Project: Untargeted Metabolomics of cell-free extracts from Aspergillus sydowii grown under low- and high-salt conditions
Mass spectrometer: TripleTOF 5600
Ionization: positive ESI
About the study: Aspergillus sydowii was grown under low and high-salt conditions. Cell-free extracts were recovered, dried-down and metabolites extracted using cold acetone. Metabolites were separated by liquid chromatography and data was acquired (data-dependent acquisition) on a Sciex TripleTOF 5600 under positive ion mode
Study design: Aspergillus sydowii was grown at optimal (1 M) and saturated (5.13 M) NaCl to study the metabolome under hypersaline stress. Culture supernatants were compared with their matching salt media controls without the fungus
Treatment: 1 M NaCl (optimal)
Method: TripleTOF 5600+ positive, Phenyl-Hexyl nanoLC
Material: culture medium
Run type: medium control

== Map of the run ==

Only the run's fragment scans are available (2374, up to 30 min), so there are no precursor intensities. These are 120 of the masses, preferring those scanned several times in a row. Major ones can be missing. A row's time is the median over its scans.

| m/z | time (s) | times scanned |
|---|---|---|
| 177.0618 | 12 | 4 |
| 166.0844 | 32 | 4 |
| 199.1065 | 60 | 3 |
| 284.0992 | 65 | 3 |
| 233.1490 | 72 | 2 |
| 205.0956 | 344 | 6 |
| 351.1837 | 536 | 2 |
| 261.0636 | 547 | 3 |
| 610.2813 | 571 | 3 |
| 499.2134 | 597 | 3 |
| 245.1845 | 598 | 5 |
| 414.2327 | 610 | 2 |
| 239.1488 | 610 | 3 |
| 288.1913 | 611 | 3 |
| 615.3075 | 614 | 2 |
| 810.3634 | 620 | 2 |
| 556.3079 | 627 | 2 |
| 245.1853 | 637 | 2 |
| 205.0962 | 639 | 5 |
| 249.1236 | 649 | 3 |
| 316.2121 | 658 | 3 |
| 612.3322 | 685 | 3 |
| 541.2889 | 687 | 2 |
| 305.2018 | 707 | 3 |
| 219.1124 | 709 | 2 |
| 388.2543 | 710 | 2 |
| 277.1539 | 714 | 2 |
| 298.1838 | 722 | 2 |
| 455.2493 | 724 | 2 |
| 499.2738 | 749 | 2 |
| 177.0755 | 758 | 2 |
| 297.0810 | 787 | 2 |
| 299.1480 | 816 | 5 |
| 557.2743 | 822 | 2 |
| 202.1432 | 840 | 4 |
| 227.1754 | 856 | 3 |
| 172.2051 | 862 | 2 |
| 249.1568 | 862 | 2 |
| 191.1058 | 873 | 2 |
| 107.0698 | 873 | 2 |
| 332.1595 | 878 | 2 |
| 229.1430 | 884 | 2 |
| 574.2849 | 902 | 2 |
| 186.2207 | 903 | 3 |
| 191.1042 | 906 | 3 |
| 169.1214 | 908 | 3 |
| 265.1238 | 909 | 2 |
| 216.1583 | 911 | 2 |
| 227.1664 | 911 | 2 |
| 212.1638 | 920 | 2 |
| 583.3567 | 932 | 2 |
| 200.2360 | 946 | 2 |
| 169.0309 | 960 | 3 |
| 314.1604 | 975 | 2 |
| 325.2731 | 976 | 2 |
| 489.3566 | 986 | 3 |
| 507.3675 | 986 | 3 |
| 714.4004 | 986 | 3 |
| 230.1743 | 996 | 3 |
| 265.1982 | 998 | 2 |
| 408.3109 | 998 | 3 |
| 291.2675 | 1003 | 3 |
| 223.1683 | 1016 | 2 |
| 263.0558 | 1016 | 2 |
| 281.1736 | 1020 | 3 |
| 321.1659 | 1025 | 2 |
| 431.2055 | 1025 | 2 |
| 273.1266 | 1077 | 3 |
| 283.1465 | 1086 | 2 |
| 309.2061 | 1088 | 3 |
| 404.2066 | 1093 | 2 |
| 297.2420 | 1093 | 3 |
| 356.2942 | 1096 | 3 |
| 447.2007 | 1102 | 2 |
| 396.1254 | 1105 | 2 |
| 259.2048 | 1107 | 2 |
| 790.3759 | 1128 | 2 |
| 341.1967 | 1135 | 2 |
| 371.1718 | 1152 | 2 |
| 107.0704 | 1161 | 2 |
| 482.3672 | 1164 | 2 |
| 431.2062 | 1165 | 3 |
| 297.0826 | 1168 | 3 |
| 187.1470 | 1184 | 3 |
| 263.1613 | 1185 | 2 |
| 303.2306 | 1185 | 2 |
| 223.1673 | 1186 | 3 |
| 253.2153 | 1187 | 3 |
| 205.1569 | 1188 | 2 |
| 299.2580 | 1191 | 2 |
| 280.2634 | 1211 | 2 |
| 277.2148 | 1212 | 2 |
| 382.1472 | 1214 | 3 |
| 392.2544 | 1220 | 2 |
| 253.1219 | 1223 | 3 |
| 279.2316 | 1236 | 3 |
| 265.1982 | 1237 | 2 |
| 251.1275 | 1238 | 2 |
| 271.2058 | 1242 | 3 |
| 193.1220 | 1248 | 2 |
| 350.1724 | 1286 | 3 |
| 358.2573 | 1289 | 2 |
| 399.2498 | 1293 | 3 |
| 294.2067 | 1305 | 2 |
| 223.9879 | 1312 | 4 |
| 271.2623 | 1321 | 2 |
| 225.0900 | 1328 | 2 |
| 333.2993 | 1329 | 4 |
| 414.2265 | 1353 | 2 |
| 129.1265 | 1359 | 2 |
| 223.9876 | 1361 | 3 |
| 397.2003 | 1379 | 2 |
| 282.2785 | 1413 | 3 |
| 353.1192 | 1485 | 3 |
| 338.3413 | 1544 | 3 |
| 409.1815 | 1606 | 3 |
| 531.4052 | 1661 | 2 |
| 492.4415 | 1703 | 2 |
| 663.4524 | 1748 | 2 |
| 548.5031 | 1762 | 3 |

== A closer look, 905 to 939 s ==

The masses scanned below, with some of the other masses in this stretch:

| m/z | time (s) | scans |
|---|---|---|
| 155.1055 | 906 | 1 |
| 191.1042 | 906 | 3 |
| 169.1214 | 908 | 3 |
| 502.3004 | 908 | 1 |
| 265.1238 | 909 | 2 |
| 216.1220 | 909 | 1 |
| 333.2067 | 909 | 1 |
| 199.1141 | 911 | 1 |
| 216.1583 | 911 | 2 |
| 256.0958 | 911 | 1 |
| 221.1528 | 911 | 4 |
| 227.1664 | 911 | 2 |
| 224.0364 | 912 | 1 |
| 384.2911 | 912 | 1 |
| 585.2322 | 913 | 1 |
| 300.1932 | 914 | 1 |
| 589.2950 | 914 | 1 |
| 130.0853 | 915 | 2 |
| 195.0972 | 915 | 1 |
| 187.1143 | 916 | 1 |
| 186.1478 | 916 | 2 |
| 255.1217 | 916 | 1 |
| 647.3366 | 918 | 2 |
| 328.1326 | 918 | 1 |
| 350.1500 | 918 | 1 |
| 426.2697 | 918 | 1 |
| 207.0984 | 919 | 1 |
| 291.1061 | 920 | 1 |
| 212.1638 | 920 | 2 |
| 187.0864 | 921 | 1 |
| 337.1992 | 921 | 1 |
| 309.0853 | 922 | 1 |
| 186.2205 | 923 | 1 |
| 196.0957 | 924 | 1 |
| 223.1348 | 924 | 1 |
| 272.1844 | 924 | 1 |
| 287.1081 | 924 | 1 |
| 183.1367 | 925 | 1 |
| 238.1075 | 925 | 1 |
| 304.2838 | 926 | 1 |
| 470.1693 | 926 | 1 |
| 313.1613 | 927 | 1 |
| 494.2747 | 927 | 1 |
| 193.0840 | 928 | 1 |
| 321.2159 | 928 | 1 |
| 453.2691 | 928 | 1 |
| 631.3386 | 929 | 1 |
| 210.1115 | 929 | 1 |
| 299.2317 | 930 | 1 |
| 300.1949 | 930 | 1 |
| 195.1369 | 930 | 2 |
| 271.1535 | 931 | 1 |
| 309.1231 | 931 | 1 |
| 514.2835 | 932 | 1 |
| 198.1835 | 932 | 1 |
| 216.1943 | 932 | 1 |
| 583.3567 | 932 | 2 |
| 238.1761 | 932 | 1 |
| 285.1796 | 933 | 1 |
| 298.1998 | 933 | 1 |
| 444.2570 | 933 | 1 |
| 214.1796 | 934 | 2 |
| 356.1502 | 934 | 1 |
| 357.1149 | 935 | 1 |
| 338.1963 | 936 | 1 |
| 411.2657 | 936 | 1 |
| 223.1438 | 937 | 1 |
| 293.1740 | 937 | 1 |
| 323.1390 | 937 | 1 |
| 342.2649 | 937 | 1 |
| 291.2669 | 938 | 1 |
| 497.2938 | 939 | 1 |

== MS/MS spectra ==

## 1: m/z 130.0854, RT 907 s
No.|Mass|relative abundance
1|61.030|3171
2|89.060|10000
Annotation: Ion formula C6H12NO2+; adduct and structure open. (p = 0.98).
Peak formulas, by exact mass: 89.060 = C4H9O2+ loss of C2H3N; 61.030 = C2H5O2+ loss of C4H7N

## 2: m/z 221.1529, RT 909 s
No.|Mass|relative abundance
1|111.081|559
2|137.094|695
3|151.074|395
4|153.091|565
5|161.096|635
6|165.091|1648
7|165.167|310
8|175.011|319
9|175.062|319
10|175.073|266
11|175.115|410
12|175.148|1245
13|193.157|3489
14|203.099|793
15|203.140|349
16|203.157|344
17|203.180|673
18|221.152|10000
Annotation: Likely formula C14H20O2 ([M+H]+, ion C14H21O2+). (p = 0.92).
Chance of each structure for C14H20O2 [M+H]+: 2,6-Di-tert-butyl-1,4-benzoquinone, CC(C)(C)C1=CC(=O)C=C(C(C)(C)C)C1=O 0.16; 3,5-Di-tert-butyl-o-benzoquinone, CC(C)(C)C1=CC(=O)C(=O)C(C(C)(C)C)=C1 0.11; CC(C)(C)C1=CC(=O)C(C(C)(C)C)=CC1=O 0.05; none of these 0.68
Peak formulas, by exact mass: 221.152 = C14H21O2+ (precursor); 193.157 = C13H21O+ loss of CO; 175.148 = C13H19+ loss of CH2O2; 165.091 = C10H13O2+ loss of C4H8; 161.096 = C11H13O+ loss of C3H8O; 153.091 = C9H13O2+ loss of C5H8; 151.074 = C9H11O2+ loss of C5H10; 137.094 = C9H13O+ loss of C5H8O; 111.081 = C7H11O+

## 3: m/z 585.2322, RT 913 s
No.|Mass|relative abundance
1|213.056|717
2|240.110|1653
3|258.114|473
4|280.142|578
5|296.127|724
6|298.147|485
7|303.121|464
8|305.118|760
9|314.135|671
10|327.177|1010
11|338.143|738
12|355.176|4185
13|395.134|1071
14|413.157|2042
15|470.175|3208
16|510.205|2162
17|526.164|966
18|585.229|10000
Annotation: Neutral losses: C3H9N to 526.164, C2H5NO2 to 510.205.

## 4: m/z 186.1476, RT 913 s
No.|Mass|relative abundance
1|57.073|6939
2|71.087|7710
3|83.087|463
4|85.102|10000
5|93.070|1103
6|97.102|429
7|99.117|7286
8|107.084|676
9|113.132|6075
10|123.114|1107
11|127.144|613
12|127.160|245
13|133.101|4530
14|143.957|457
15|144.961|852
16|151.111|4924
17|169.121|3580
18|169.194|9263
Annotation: Ion formula C10H20NO2+; adduct and structure open. (p = 0.97).
Peak formulas, by exact mass: 169.121 = C10H17O2+ loss of NH3; 151.111 = C10H15O+ loss of H2O + NH3; 133.101 = C10H13+ loss of 2 H2O + NH3; 113.132 = C8H17+ loss of C2H3NO2; 107.084 = C8H11+; 99.117 = C7H15+ loss of C3H5NO2; 97.102 = C7H13+ loss of C3H7NO2; 93.070 = C7H9+; 85.102 = C6H13+; 83.087 = C6H11+; 71.087 = C5H11+

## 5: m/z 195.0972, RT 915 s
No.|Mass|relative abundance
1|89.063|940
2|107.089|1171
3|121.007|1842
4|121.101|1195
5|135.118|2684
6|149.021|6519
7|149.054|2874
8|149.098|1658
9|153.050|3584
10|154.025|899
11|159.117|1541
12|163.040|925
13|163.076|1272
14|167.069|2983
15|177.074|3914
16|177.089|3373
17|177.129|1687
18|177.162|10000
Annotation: Neutral losses: C3H6 to 153.050. Low-mass fragments fit 135.118 C10H15+.

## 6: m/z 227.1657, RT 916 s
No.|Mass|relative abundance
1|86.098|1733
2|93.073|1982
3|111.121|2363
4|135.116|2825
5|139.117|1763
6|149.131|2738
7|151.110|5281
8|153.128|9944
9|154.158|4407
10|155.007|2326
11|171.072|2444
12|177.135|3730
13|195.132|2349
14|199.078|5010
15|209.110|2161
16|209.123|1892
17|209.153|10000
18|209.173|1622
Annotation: Unassigned.

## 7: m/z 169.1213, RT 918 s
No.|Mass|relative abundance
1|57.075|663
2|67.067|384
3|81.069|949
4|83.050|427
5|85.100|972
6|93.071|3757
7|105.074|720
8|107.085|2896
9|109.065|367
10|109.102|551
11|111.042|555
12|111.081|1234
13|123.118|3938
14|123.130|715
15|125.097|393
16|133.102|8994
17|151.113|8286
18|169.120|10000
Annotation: Ion formula C10H17O2+; adduct and structure open. (p = 0.92).
Peak formulas, by exact mass: 169.120 = C10H17O2+ (precursor); 151.113 = C10H15O+ loss of H2O; 133.102 = C10H13+ loss of 2 H2O; 125.097 = C8H13O+ loss of C2H4O; 123.118 = C9H15+ loss of CH2O2; 111.081 = C7H11O+ loss of C3H6O; 111.042 = C6H7O2+ loss of C4H10; 109.102 = C8H13+ loss of C2H4O2; 109.065 = C7H9O+ loss of C3H8O; 107.085 = C8H11+ loss of C2H6O2; 93.071 = C7H9+ loss of C3H8O2; 85.100 = C6H13+ loss of C4H4O2; 83.050 = C5H7O+ loss of C5H10O; 81.069 = C6H9+ loss of C4H8O2

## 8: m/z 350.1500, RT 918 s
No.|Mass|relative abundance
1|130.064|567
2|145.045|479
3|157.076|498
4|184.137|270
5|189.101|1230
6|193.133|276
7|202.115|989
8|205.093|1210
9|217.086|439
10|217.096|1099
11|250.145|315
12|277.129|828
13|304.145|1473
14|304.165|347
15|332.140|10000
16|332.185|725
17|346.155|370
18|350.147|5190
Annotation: Likely formula C20H19N3O3 ([M+H]+, ion C20H20N3O3+). (p = 0.94).
Chance of each structure for C20H19N3O3 [M+H]+: O=C1NC(Cc2ccccc2)C(=O)N2C1CC1(O)c3ccccc3NC21 0.48; O=C1NC(Cc2cn(O)c3ccccc23)C(=O)NC1Cc1ccccc1 0.05; none of these 0.47
Peak formulas, by exact mass: 350.147 = C20H20N3O3+ (precursor); 332.140 = C20H18N3O2+ loss of H2O; 304.145 = C19H18N3O+ loss of CH2O2; 217.096 = C12H13N2O2+; 217.086 = C13H13O3+; 189.101 = C11H13N2O+; 157.076 = C10H9N2+; 130.064 = C9H8N+

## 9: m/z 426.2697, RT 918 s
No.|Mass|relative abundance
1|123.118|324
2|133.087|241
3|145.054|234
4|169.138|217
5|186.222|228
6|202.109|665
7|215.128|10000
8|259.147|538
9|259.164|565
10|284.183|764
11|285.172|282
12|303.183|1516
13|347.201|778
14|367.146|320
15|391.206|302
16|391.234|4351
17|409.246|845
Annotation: Likely formula C19H36O9 ([M+NH4]+, ion C19H40NO9+). (p = 0.94).
Chance of each structure for C19H36O9 [M+NH4]+: O=C(O)CCCCCCCC(=O)OCCOCCOCCOCCOCCO (in silico) 0.19; none of these 0.81
Peak formulas, by exact mass: 409.246 = C19H37O9+ loss of NH3; 391.234 = C19H35O8+ loss of H2O + NH3; 215.128 = C11H19O4+; 202.109 = C9H16NO4+

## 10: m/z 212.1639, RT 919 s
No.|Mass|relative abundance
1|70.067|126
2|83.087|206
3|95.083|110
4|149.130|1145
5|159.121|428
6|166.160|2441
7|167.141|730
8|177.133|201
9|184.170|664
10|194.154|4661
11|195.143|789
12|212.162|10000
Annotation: Ion formula C12H22NO2+; adduct and structure open. (p = 1.00).
Chance of each structure for C12H21NO2 [M+H]+: azacyclotridecane-2,13-dione, O=C1CCCCCCCCCCC(=O)N1 0.45; 3-heptylpiperidine-2,6-dione, CCCCCCCC1CCC(=O)NC1=O 0.04; none of these 0.51
Peak formulas, by exact mass: 212.162 = C12H22NO2+ (precursor); 194.154 = C12H20NO+ loss of H2O; 184.170 = C11H22NO+ loss of CO; 167.141 = C11H19O+ loss of CH3NO; 166.160 = C11H20N+ loss of CH2O2; 83.087 = C6H11+

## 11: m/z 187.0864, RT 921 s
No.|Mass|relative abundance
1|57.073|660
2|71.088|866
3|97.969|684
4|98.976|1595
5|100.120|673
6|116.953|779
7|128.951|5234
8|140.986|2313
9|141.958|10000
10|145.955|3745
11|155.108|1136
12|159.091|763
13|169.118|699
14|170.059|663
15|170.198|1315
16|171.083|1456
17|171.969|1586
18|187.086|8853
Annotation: Unassigned.

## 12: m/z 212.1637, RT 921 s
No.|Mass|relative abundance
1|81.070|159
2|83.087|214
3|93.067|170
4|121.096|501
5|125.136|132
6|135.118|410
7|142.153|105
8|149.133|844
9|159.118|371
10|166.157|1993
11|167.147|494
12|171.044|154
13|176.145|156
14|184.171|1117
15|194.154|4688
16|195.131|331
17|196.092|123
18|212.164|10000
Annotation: Ion formula C12H22NO2+; adduct and structure open. (p = 1.00).
Chance of each structure for C12H21NO2 [M+H]+: azacyclotridecane-2,13-dione, O=C1CCCCCCCCCCC(=O)N1 0.45; 3-heptylpiperidine-2,6-dione, CCCCCCCC1CCC(=O)NC1=O 0.04; none of these 0.51
Peak formulas, by exact mass: 212.164 = C12H22NO2+ (precursor); 194.154 = C12H20NO+ loss of H2O; 184.171 = C11H22NO+ loss of CO; 159.118 = C12H15+ loss of 2 H2O + NH3; 149.133 = C11H17+ loss of CH5NO2; 135.118 = C10H15+ loss of C2H7NO2; 83.087 = C6H11+

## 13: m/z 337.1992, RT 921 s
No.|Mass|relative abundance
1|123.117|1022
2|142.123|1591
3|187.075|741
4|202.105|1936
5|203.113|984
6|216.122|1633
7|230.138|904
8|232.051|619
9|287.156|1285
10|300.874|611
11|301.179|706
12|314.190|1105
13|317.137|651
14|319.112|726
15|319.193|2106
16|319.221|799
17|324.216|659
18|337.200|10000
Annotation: Ion formula probably C19H29O5+. This spectrum alone may not be enough to confirm it.

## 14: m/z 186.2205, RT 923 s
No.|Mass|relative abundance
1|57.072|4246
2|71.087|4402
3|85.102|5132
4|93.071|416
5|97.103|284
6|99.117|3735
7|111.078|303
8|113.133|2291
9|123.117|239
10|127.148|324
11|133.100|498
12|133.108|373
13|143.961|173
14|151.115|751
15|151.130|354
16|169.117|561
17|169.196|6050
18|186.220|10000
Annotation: Ion formula C12H28N+; adduct and structure open. (p = 1.00).
Peak formulas, by exact mass: 186.220 = C12H28N+ (precursor); 169.196 = C12H25+ loss of NH3; 127.148 = C9H19+ loss of C3H9N; 113.133 = C8H17+ loss of C4H11N; 99.117 = C7H15+ loss of C5H13N; 97.103 = C7H13+; 85.102 = C6H13+; 71.087 = C5H11+

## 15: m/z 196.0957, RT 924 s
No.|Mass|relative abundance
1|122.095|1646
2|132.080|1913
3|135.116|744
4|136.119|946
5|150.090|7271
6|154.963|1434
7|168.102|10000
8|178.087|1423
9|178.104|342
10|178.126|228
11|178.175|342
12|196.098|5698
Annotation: Likely formula C10H13NO3 ([M+H]+, ion C10H14NO3+). (p = 0.89).
Peak formulas, by exact mass: 196.098 = C10H14NO3+ (precursor); 178.087 = C10H12NO2+ loss of H2O; 168.102 = C9H14NO2+ loss of CO; 150.090 = C9H12NO+ loss of CH2O2; 132.080 = C9H10N+ loss of CH2O2 + H2O; 122.095 = C8H12N+ loss of C2H2O3

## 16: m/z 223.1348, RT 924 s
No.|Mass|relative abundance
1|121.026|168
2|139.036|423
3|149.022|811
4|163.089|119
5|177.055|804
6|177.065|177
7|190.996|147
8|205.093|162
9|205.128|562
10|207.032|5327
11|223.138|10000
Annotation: Reads as siloxane background ion. (p = 0.95)

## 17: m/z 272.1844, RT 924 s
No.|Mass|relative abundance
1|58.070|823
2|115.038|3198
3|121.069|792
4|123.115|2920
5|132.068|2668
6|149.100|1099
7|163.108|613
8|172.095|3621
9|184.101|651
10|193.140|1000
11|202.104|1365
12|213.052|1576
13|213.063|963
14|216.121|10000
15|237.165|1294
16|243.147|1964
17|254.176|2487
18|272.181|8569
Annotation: Neutral losses: H2O to 254.176, C4H8 to 216.121.

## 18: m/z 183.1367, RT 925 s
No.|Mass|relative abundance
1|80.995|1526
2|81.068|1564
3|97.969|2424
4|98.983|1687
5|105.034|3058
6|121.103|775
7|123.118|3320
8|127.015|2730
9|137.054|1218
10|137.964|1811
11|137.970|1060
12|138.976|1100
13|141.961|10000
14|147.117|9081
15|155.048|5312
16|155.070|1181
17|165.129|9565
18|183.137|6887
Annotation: Likely formula C11H18O2 ([M+H]+, ion C11H19O2+).

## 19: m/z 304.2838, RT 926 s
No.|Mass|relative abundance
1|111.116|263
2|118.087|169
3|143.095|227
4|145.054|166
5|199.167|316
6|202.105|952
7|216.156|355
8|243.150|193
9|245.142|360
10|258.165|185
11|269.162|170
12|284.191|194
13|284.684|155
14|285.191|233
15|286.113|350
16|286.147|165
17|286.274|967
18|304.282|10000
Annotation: Ion formula probably C17H38NO3+.

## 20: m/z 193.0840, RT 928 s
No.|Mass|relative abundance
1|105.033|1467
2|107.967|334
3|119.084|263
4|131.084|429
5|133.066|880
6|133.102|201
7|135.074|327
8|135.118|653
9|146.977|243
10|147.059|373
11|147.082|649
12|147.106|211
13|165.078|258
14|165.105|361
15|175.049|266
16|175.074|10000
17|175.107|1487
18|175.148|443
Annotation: Likely formula C11H12O3 ([M+H]+, ion C11H13O3+). This scan alone may not settle the call. (p = 0.75).
Peak formulas, by exact mass: 175.074 = C11H11O2+ loss of H2O; 147.082 = C10H11O+ loss of CH2O2; 133.066 = C9H9O+ loss of C2H4O2; 131.084 = C10H11+ loss of CH2O3; 105.033 = C7H5O+ loss of C4H8O2

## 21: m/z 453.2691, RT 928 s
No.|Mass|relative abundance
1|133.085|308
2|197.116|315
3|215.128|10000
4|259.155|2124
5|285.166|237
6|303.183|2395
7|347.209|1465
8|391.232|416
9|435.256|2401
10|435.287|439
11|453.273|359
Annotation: Likely formula C21H40O10 ([M+H]+, ion C21H41O10+). (p = 0.98).
Chance of each structure for C21H40O10 [M+H]+: O=C(CCCCCCCC(=O)OCCOCCOCCO)OCCOCCOCCO (in silico) 0.09; O=C(O)CCCCCCCC(=O)OCCOCCOCCOCCOCCOCCO (in silico) 0.04; none of these 0.87
Peak formulas, by exact mass: 453.273 = C21H41O10+ (precursor); 435.256 = C21H39O9+ loss of H2O; 391.232 = C19H35O8+ loss of C2H6O2; 347.209 = C17H31O7+; 303.183 = C15H27O6+; 259.155 = C13H23O5+; 215.128 = C11H19O4+

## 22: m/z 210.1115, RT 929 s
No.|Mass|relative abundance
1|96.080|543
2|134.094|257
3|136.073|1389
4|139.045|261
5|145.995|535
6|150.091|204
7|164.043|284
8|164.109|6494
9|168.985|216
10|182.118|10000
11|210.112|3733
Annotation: Ion formula C11H16NO3+; adduct and structure open. (p = 1.00).
Peak formulas, by exact mass: 210.112 = C11H16NO3+ (precursor); 182.118 = C10H16NO2+ loss of CO; 164.109 = C10H14NO+ loss of CH2O2; 96.080 = C6H10N+

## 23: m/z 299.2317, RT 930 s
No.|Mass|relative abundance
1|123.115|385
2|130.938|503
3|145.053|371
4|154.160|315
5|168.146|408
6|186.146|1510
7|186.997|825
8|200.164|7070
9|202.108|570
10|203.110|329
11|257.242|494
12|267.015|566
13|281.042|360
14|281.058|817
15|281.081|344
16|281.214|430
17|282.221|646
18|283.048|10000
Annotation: Likely magnesium adduct ion: MgC18H31N2+. (p = 0.62)

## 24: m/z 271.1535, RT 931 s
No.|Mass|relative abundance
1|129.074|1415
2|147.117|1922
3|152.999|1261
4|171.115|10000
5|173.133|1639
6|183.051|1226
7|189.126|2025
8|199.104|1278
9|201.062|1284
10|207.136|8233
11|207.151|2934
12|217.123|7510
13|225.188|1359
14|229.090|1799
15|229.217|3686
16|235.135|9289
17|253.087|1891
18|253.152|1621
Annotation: Ranked ion formulas (unconfirmed): C14H23O5+ 0.41. Neutral losses: 2 H2O to 235.135, 3 H2O to 217.123, CH2O2 + H2O to 207.136.

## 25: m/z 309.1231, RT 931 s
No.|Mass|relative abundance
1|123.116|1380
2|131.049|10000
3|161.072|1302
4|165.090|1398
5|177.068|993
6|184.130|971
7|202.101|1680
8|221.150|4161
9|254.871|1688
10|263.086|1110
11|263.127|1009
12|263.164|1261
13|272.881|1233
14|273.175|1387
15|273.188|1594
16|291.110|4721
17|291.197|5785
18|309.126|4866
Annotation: Ion formula probably C18H17N2O3+.

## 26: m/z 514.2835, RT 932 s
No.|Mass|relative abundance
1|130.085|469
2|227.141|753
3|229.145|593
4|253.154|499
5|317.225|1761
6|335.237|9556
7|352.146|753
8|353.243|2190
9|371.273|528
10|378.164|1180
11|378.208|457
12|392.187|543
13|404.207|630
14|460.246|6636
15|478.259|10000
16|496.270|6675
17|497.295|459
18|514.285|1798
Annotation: Likely formula C26H43NO7S ([M+H]+, ion C26H44NO7S+). (p = 0.71).
Chance of each structure for C26H43NO7S [M+H]+: 7-oxo-taurodeoxycholate, CC(CCC(=O)NCCS(=O)(=O)O)C1CCC2C3C(=O)CC4CC(O)CCC4(C)C3CC(O)C12C 0.38; CC(CCC(=O)NCCS(=O)(=O)O)C1CCC23C4C(CC(O)C12C)C1(C)CCC(O)CC1CC43O 0.04; none of these 0.58
Peak formulas, by exact mass: 514.285 = C26H44NO7S+ (precursor); 496.270 = C26H42NO6S+ loss of H2O; 478.259 = C26H40NO5S+ loss of 2 H2O; 460.246 = C26H38NO4S+ loss of 3 H2O; 404.207 = C19H34NO6S+; 371.273 = C25H39S+; 352.146 = C14H26NO7S+; 317.225 = C24H29+; 229.145 = C12H21O4+; 227.141 = C16H19O+; 130.085 = C6H12NO2+

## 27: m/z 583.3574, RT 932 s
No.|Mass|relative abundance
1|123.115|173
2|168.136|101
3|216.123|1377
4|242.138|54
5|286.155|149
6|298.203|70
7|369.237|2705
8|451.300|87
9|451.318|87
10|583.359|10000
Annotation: Ranked ion formulas (unconfirmed): C30H51N2O9+ 0.10.

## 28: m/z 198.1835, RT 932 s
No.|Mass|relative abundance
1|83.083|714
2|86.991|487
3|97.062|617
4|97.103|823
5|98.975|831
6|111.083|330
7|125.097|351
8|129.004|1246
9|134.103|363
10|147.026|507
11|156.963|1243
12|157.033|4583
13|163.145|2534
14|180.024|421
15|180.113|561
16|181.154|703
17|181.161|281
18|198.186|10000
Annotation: Ion formula C12H24NO+; adduct and structure open. This scan alone may not settle the call.

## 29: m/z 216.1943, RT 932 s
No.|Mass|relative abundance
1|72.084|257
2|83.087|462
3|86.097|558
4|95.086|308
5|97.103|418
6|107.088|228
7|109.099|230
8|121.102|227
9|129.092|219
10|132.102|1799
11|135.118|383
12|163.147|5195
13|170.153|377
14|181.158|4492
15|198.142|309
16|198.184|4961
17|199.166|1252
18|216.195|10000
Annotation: Ion formula C12H26NO2+; adduct and structure open. (p = 1.00).
Peak formulas, by exact mass: 216.195 = C12H26NO2+ (precursor); 198.184 = C12H24NO+ loss of H2O; 181.158 = C12H21O+ loss of H2O + NH3; 170.153 = C10H20NO+ loss of C2H6O; 163.147 = C12H19+ loss of 2 H2O + NH3; 135.118 = C10H15+; 132.102 = C6H14NO2+ loss of C6H12; 129.092 = C7H13O2+ loss of C5H13N; 121.102 = C9H13+; 97.103 = C7H13+; 95.086 = C7H11+; 86.097 = C5H12N+; 83.087 = C6H11+

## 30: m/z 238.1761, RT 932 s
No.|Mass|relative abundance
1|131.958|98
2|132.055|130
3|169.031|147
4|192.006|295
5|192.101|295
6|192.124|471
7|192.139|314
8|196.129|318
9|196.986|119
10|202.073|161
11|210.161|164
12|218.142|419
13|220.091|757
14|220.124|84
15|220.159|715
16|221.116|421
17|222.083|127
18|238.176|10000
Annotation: Ion formula C12H25NNaO2+; adduct and structure open. Another ion of the same compound would help confirm this.

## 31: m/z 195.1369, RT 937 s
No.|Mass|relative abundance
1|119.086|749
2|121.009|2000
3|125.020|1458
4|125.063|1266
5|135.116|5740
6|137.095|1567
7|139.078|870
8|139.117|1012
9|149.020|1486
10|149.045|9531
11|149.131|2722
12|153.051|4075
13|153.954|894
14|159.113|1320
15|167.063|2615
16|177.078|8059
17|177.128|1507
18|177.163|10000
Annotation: Neutral losses: H2O to 177.128, CH2O2 to 149.131, C2H4O2 to 135.116.

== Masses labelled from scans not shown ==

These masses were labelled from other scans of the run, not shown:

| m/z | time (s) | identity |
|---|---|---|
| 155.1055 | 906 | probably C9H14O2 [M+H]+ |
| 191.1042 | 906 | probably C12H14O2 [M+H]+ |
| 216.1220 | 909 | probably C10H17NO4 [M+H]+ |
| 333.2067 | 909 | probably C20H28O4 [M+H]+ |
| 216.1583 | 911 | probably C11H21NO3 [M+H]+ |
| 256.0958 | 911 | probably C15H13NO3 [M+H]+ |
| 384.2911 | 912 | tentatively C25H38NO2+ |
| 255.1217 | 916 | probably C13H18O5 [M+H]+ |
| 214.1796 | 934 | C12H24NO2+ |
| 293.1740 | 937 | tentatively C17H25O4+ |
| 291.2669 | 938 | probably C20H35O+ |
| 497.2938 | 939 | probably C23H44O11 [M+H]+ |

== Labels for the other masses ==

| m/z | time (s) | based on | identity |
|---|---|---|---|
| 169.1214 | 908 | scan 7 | C10H17O2+ |
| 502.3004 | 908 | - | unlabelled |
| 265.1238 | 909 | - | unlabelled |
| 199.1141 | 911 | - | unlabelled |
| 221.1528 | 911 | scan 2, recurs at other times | probably C14H20O2 [M+H]+ (perhaps background, or a peak's tail) |
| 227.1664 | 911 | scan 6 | unlabelled |
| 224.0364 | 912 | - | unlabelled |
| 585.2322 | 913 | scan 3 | unlabelled |
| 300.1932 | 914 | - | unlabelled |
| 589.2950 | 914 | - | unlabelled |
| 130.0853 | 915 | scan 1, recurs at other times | C6H12NO2+ (perhaps background, or a peak's tail) |
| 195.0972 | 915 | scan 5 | unlabelled |
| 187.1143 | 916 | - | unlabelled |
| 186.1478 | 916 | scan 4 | C10H20NO2+ |
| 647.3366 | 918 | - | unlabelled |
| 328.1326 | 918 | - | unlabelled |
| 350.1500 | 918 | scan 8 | probably C20H19N3O3 [M+H]+ |
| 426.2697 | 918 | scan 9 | probably C19H36O9 [M+NH4]+ |
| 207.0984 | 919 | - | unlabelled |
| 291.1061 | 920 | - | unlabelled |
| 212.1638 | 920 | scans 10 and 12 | C12H22NO2+ |
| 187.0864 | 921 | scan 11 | unlabelled |
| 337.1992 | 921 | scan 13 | tentatively C19H29O5+ |
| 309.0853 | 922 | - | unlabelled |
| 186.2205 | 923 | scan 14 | C12H28N+ |
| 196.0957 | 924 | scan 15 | probably C10H13NO3 [M+H]+ |
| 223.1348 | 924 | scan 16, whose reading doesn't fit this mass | unlabelled |
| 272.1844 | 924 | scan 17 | unlabelled |
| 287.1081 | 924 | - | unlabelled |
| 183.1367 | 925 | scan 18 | probably C11H18O2 [M+H]+ |
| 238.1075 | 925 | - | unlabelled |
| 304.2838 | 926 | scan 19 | tentatively C17H38NO3+ |
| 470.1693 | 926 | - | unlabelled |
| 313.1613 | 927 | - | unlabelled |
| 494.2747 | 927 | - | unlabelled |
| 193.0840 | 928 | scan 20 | probably C11H12O3 [M+H]+ |
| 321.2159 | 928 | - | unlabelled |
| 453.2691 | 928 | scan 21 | probably C21H40O10 [M+H]+ |
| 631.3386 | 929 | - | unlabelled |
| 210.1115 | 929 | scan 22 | C11H16NO3+ |
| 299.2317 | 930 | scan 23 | probably a magnesium adduct ion |
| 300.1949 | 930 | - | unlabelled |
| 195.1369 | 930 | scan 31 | unlabelled |
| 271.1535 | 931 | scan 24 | unlabelled |
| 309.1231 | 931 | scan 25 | tentatively C18H17N2O3+ |
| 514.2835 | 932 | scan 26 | probably C26H43NO7S [M+H]+ |
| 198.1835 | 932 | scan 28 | probably C12H24NO+ |
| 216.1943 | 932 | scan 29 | C12H26NO2+ |
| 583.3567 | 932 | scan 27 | unlabelled |
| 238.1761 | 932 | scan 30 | probably C12H25NNaO2+ |
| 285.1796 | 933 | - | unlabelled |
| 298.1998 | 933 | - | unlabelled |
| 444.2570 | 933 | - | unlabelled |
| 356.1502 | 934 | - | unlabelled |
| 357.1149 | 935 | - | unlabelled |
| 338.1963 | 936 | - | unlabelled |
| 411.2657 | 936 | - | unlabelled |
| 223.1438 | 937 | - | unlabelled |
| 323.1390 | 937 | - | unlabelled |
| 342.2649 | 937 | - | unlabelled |